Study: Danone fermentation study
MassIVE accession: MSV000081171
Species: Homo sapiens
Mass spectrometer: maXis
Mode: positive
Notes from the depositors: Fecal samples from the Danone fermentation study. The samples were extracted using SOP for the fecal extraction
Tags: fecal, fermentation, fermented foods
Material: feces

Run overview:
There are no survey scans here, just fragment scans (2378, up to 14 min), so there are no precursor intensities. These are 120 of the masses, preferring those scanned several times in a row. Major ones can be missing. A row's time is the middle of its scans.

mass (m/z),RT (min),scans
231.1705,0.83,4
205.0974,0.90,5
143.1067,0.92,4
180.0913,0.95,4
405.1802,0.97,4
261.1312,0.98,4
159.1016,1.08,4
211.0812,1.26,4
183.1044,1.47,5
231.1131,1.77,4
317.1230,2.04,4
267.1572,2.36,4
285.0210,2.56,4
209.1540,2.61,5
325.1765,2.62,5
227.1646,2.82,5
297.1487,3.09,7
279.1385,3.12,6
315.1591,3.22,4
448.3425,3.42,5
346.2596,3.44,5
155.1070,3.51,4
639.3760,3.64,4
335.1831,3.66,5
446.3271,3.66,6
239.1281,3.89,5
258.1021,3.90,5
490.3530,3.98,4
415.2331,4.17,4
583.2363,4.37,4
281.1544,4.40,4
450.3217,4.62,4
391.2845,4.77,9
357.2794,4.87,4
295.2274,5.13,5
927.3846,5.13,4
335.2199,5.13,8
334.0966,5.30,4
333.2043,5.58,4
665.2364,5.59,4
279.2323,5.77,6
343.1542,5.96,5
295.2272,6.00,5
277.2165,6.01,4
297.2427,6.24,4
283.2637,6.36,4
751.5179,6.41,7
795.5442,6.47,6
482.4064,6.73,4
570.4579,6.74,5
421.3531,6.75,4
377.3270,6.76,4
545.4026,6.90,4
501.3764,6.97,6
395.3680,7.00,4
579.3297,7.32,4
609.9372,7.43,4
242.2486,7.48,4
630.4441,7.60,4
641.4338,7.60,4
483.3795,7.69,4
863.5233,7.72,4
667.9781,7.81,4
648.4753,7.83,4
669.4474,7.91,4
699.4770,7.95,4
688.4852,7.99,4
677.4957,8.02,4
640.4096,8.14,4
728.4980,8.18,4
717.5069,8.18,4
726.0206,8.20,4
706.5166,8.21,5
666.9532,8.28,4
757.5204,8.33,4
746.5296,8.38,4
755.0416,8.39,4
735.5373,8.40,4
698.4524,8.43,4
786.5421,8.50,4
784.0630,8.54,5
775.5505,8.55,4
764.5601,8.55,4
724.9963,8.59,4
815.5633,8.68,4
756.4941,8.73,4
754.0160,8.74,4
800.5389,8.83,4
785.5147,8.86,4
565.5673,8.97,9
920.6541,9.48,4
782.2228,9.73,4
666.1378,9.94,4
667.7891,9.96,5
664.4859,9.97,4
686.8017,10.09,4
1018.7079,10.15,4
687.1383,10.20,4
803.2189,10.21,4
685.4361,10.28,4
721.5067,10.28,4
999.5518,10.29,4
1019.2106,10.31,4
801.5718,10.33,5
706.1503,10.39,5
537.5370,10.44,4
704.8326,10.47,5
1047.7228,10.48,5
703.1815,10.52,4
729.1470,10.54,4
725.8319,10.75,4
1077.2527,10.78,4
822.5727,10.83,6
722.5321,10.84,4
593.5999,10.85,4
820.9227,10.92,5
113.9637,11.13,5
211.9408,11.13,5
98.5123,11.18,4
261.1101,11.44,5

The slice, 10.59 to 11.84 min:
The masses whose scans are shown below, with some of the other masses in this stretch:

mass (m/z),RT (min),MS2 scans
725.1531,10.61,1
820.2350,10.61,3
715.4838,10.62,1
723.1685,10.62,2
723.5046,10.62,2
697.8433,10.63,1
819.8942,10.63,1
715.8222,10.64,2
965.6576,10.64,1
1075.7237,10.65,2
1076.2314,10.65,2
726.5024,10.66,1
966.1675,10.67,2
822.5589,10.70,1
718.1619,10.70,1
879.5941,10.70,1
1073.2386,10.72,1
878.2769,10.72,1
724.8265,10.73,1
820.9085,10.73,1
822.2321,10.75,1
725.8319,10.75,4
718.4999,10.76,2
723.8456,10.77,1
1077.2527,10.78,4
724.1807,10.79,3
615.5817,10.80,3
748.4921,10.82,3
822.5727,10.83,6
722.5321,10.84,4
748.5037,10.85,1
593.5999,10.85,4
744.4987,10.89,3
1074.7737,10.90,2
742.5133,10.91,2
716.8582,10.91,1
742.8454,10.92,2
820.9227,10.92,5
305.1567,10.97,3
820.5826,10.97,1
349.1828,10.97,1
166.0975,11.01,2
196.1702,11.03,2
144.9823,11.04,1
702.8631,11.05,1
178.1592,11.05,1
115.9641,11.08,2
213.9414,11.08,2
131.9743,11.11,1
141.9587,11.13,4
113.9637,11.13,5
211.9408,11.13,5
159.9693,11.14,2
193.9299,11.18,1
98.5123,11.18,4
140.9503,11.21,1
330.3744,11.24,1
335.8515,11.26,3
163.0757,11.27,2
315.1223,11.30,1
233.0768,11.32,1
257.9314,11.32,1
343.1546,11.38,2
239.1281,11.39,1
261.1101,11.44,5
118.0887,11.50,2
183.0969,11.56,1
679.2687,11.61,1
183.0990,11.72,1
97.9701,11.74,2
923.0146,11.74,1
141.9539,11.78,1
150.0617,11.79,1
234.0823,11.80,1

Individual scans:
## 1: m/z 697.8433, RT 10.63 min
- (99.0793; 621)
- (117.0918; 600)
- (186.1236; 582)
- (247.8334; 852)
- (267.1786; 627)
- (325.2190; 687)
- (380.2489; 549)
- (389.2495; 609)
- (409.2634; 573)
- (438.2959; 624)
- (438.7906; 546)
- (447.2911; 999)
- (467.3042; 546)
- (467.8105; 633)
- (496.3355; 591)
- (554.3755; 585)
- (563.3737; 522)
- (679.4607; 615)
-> Unknown.

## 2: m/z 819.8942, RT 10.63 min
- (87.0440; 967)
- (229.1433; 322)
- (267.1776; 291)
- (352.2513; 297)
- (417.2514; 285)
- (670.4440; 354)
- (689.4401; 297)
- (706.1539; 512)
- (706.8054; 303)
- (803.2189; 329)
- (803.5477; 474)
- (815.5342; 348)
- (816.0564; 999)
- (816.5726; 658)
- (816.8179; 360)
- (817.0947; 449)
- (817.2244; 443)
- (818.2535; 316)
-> Fragments with one fitting formula: 87.0440 C4H7O2+.

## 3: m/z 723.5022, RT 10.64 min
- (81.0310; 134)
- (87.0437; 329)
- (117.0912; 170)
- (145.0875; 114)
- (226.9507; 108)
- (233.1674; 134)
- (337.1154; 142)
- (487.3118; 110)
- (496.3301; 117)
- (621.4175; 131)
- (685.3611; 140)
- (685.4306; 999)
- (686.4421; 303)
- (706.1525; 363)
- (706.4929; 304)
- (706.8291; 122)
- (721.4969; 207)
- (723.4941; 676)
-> Fragments with one fitting formula: 117.0912 C6H13O2+, 87.0437 C4H7O2+.

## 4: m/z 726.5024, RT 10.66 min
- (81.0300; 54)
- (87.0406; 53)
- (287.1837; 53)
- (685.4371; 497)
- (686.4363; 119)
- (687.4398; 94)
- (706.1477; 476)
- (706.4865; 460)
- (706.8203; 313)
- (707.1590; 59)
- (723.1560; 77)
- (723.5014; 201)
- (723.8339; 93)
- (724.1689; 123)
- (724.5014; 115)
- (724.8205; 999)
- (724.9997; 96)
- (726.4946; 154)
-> Ion formula probably C38H74NNaO8P+. This ion alone may not settle the call.

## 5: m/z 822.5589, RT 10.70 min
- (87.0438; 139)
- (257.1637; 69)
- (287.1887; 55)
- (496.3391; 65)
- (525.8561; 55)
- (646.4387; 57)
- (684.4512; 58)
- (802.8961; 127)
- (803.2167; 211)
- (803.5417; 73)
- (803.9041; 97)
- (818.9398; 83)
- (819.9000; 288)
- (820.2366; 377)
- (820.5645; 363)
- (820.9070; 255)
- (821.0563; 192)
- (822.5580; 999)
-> Fragments with one fitting formula: 87.0438 C4H7O2+.

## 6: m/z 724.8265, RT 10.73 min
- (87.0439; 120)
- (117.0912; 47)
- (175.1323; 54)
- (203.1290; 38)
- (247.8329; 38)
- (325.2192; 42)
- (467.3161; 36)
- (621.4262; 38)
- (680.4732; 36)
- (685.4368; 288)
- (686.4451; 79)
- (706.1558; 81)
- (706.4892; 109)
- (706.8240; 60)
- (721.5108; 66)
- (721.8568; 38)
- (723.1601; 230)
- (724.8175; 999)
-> Fragments with one fitting formula: 117.0912 C6H13O2+, 87.0439 C4H7O2+.

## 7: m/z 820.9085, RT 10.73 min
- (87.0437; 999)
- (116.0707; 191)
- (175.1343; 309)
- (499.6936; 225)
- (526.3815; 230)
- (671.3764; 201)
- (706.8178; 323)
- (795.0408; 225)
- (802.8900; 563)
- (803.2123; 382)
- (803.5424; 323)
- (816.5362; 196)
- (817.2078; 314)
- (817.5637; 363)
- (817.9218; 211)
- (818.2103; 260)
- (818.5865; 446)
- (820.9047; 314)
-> Fragments with one fitting formula: 116.0707 C5H10NO2+, 87.0437 C4H7O2+.

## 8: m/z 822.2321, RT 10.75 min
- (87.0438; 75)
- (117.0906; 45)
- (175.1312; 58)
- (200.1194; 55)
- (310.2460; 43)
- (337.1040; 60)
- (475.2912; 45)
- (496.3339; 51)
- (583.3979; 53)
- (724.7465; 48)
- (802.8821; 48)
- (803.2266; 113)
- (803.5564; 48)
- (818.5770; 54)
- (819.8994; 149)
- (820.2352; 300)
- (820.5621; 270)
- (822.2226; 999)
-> Fragments with one fitting formula: 117.0906 C6H13O2+, 87.0438 C4H7O2+.

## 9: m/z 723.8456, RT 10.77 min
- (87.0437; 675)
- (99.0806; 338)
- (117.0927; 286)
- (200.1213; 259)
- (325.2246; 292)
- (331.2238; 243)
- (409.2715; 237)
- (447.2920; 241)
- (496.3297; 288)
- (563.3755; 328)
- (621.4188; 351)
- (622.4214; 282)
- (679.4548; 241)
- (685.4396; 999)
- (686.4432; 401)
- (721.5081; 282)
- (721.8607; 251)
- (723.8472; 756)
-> Fragments with one fitting formula: 99.0806 C6H11O+, 87.0437 C4H7O2+.

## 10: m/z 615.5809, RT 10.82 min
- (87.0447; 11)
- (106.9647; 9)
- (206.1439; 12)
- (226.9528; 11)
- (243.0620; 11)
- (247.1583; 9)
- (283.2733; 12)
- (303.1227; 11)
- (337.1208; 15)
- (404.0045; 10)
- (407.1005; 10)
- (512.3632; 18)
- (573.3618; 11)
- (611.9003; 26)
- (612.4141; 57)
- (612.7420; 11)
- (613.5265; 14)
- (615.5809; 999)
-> Ion formula probably C38H76N2NaO2+. This ion alone may not settle the call.

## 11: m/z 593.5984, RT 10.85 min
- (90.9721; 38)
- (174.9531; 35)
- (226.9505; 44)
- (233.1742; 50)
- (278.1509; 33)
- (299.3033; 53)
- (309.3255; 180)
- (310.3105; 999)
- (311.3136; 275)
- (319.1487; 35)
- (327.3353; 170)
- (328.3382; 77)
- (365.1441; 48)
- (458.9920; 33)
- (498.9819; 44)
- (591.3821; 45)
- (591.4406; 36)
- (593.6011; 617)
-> [M+H]+ of C38H76N2O2; a weak lead is CCCCCCCCCCCCCCCCCC(=O)NCCNC(=O)CCCCCCCCCCCCCCCCC or something close to it. A better scan would help confirm this.
Assigned peaks:
  m/z 309.3255 C20H41N2+
  m/z 310.3105 C20H40NO+
  m/z 593.6011 precursor

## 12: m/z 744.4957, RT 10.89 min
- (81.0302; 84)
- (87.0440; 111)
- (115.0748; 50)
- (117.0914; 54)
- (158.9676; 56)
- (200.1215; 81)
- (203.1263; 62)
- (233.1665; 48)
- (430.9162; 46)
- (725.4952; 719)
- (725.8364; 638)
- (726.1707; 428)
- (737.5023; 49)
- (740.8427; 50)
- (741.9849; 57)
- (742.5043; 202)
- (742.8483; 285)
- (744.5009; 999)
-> Fragments with one fitting formula: 117.0914 C6H13O2+, 87.0440 C4H7O2+.

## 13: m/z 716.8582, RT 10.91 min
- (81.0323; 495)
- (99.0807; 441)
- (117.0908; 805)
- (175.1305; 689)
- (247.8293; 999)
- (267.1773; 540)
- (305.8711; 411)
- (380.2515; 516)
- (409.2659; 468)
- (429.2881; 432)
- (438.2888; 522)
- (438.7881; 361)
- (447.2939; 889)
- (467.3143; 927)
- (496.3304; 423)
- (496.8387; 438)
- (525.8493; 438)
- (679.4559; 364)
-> Fragments with one fitting formula: 117.0908 C6H13O2+, 99.0807 C6H11O+.

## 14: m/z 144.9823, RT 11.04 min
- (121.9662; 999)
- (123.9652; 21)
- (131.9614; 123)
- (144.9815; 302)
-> Reads as inorganic or metal-containing ion.

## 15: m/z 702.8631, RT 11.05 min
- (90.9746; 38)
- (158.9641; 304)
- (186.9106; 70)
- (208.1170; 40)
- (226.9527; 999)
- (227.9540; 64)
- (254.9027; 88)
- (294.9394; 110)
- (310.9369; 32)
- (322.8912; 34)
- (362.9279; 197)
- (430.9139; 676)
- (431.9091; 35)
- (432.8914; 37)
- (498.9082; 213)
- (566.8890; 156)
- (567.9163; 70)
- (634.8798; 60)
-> Reads as salt cluster ion.

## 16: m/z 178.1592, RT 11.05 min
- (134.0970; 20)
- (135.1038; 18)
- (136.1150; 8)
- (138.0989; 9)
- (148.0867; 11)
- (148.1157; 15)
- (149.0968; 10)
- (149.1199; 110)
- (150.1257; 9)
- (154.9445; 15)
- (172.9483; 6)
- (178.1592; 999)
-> Ion C12H20N+, likely [M+H]+ of C12H19N; structure open. A better scan would help confirm this.
Assigned peaks:
  m/z 134.0970 C9H12N+
  m/z 135.1038 C9H13N+•
  m/z 149.1199 C10H15N+•
  m/z 178.1592 precursor

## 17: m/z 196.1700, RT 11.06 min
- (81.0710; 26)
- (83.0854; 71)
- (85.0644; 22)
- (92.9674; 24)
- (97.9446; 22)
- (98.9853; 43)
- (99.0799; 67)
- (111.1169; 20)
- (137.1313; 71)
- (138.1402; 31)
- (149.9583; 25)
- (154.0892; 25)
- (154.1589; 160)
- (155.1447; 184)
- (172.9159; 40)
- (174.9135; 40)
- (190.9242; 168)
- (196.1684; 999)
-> Ion formula C12H22NO+; adduct and structure open. A better scan would help confirm this.

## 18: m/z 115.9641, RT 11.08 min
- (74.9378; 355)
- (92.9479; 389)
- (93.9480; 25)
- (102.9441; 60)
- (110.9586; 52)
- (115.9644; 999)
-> Reads as inorganic or metal-containing ion.

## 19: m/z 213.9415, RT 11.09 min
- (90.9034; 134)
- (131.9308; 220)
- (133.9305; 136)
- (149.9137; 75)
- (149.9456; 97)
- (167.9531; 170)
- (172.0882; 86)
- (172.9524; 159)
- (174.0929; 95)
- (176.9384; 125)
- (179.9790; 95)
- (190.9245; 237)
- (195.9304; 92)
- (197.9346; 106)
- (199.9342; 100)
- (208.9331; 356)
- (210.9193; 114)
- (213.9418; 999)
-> Reads as inorganic or metal-containing ion.

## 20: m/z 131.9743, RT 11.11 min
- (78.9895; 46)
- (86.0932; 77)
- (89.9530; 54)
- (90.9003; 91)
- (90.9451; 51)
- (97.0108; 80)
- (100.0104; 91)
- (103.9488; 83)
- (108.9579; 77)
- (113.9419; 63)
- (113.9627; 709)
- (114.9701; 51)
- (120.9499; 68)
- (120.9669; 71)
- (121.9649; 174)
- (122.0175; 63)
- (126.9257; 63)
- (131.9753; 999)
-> Reads as inorganic or metal-containing ion.

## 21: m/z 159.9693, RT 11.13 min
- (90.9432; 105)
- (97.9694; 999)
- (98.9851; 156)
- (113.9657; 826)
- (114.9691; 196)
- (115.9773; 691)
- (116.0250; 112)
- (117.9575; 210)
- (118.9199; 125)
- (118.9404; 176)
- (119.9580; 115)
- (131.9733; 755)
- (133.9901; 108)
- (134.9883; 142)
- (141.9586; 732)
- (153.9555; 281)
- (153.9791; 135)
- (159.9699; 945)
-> Reads as inorganic or metal-containing ion.

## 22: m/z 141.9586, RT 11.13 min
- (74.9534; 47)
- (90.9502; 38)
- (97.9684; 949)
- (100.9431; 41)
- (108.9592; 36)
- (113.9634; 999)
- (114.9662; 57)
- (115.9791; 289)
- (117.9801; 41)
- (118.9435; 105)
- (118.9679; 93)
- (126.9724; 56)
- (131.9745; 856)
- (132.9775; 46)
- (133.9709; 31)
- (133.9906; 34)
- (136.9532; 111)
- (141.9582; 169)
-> Reads as inorganic or metal-containing ion.

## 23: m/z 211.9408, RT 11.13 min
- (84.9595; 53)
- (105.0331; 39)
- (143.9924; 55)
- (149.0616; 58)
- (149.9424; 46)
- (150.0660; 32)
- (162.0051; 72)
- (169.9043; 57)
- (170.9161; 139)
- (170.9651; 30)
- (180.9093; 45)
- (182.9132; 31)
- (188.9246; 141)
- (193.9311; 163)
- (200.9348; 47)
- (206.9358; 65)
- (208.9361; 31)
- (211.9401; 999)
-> Reads as inorganic or metal-containing ion.

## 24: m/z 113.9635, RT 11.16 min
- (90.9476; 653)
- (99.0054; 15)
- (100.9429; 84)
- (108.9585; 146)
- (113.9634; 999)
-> Reads as inorganic or metal-containing ion.

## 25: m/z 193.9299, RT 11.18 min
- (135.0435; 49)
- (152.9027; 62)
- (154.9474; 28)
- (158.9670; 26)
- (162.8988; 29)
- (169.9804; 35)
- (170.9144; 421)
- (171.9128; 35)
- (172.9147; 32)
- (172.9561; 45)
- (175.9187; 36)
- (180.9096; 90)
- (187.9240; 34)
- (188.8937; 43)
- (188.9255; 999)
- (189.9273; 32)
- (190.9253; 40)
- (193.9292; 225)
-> Reads as inorganic or metal-containing ion.

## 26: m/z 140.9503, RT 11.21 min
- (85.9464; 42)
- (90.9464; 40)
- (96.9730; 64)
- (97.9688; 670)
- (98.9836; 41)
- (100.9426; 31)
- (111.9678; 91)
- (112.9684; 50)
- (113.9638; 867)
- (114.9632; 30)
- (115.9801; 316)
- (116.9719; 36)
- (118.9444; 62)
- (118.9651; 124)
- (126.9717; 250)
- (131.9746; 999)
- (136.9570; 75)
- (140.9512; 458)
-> Reads as inorganic or metal-containing ion.

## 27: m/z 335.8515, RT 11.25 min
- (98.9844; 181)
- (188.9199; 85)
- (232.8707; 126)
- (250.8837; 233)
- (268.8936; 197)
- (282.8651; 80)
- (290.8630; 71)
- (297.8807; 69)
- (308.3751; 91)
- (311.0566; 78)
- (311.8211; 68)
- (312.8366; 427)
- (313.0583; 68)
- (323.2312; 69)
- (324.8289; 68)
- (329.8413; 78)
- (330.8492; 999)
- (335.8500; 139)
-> Reads as inorganic or metal-containing ion.

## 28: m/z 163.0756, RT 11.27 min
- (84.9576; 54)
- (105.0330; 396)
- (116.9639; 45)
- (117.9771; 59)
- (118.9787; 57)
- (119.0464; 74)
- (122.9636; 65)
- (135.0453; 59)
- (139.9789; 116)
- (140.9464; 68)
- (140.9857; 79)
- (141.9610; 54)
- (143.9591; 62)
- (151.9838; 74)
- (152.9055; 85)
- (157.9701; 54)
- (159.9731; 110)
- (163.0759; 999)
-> Ion C10H11O2+, likely [M+H]+ of C10H10O2; structure open.

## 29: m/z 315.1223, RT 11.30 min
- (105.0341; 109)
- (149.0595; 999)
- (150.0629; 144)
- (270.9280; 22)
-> [M+H]+ of C18H18O5, probably Diethylene glycol dibenzoate, O=C(OCCOCCOC(=O)c1ccccc1)c1ccccc1. A better scan would help confirm this.
Assigned peaks:
  m/z 105.0341 C7H5O+ benzoyl
  m/z 149.0595 C9H9O2+ (piece *CCOC(=O)c1ccccc1)
Candidates for C18H18O5 [M+H]+, with the chance of each:
  Diethylene glycol dibenzoate, O=C(OCCOCCOC(=O)c1ccccc1)c1ccccc1, p=0.83
  other, p=0.17

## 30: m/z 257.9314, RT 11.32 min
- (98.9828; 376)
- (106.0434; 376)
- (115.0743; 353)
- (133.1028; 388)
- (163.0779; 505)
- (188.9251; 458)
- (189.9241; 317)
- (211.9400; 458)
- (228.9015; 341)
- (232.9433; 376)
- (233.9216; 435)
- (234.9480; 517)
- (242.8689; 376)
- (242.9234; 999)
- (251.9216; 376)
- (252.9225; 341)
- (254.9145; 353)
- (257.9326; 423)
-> Reads as inorganic or metal-containing ion.

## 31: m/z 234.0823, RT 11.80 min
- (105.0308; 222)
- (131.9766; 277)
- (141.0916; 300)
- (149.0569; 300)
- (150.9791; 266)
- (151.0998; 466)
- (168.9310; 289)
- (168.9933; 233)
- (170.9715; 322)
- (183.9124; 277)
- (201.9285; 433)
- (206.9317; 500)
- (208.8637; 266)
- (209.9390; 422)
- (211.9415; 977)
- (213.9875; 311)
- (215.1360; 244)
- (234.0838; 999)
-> No confident match or formula.

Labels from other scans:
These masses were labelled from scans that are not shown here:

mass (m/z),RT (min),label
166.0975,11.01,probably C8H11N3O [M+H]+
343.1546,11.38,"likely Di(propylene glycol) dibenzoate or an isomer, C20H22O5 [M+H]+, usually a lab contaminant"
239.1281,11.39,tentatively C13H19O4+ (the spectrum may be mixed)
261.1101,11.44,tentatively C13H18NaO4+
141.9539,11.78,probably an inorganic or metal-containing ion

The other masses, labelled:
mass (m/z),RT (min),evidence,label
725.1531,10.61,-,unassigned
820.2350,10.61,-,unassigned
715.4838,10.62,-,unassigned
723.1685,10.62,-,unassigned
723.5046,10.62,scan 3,unassigned
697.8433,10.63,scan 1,unassigned
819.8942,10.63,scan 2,unassigned
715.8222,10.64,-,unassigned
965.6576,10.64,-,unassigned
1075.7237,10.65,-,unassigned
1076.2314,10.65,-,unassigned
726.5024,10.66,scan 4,tentatively C38H74NNaO8P+
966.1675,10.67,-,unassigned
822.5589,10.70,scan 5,unassigned
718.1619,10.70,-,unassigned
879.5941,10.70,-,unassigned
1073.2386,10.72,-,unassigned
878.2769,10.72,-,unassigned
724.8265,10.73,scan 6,unassigned
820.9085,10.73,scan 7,unassigned
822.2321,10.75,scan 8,unassigned
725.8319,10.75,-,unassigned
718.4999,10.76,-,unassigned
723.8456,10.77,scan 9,unassigned
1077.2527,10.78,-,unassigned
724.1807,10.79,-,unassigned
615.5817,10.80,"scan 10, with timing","probably [M+Na]+ of the molecule that gives 593.5999 (C38H76N2O2), usually a lab contaminant"
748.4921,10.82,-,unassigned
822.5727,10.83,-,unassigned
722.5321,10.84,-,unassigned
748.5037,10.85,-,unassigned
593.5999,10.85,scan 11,"tentatively CCCCCCCCCCCCCCCCCC(=O)NCCNC(=O)CCCCCCCCCCCCCCCCC or an isomer, C38H76N2O2 [M+H]+, usually a lab contaminant"
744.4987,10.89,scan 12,unassigned
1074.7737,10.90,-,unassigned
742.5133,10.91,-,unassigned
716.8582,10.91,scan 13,unassigned
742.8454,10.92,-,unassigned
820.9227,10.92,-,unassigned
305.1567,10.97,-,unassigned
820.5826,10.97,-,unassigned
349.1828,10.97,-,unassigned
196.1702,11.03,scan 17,probably C12H22NO+
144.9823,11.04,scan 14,probably an inorganic or metal-containing ion
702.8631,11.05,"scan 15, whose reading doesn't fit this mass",unassigned
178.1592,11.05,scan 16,probably C12H19N [M+H]+
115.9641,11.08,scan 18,probably an inorganic or metal-containing ion
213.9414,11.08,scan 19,probably an inorganic or metal-containing ion
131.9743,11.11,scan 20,probably an inorganic or metal-containing ion
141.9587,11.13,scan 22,probably an inorganic or metal-containing ion
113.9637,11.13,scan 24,probably an inorganic or metal-containing ion
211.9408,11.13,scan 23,probably an inorganic or metal-containing ion
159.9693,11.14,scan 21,probably an inorganic or metal-containing ion
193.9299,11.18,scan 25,probably an inorganic or metal-containing ion
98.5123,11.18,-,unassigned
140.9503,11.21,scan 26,probably an inorganic or metal-containing ion
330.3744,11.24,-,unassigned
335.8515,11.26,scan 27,probably an inorganic or metal-containing ion
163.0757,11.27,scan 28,probably C10H10O2 [M+H]+
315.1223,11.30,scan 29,"likely Diethylene glycol dibenzoate, C18H18O5 [M+H]+, usually a lab contaminant"
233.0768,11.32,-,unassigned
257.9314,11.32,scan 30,probably an inorganic or metal-containing ion
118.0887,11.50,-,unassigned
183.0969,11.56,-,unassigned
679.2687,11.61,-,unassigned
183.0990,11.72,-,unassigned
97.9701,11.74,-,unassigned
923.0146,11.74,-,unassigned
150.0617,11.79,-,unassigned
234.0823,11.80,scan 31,unassigned

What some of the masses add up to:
- At 10.85 min, 2 masses probably come from one molecule, tentatively CCCCCCCCCCCCCCCCCC(=O)NCCNC(=O)CCCCCCCCCCCCCCCCC or an isomer (C38H76N2O2), usually a lab contaminant: 593.5999 [M+H]+ and 615.5817 [M+Na]+.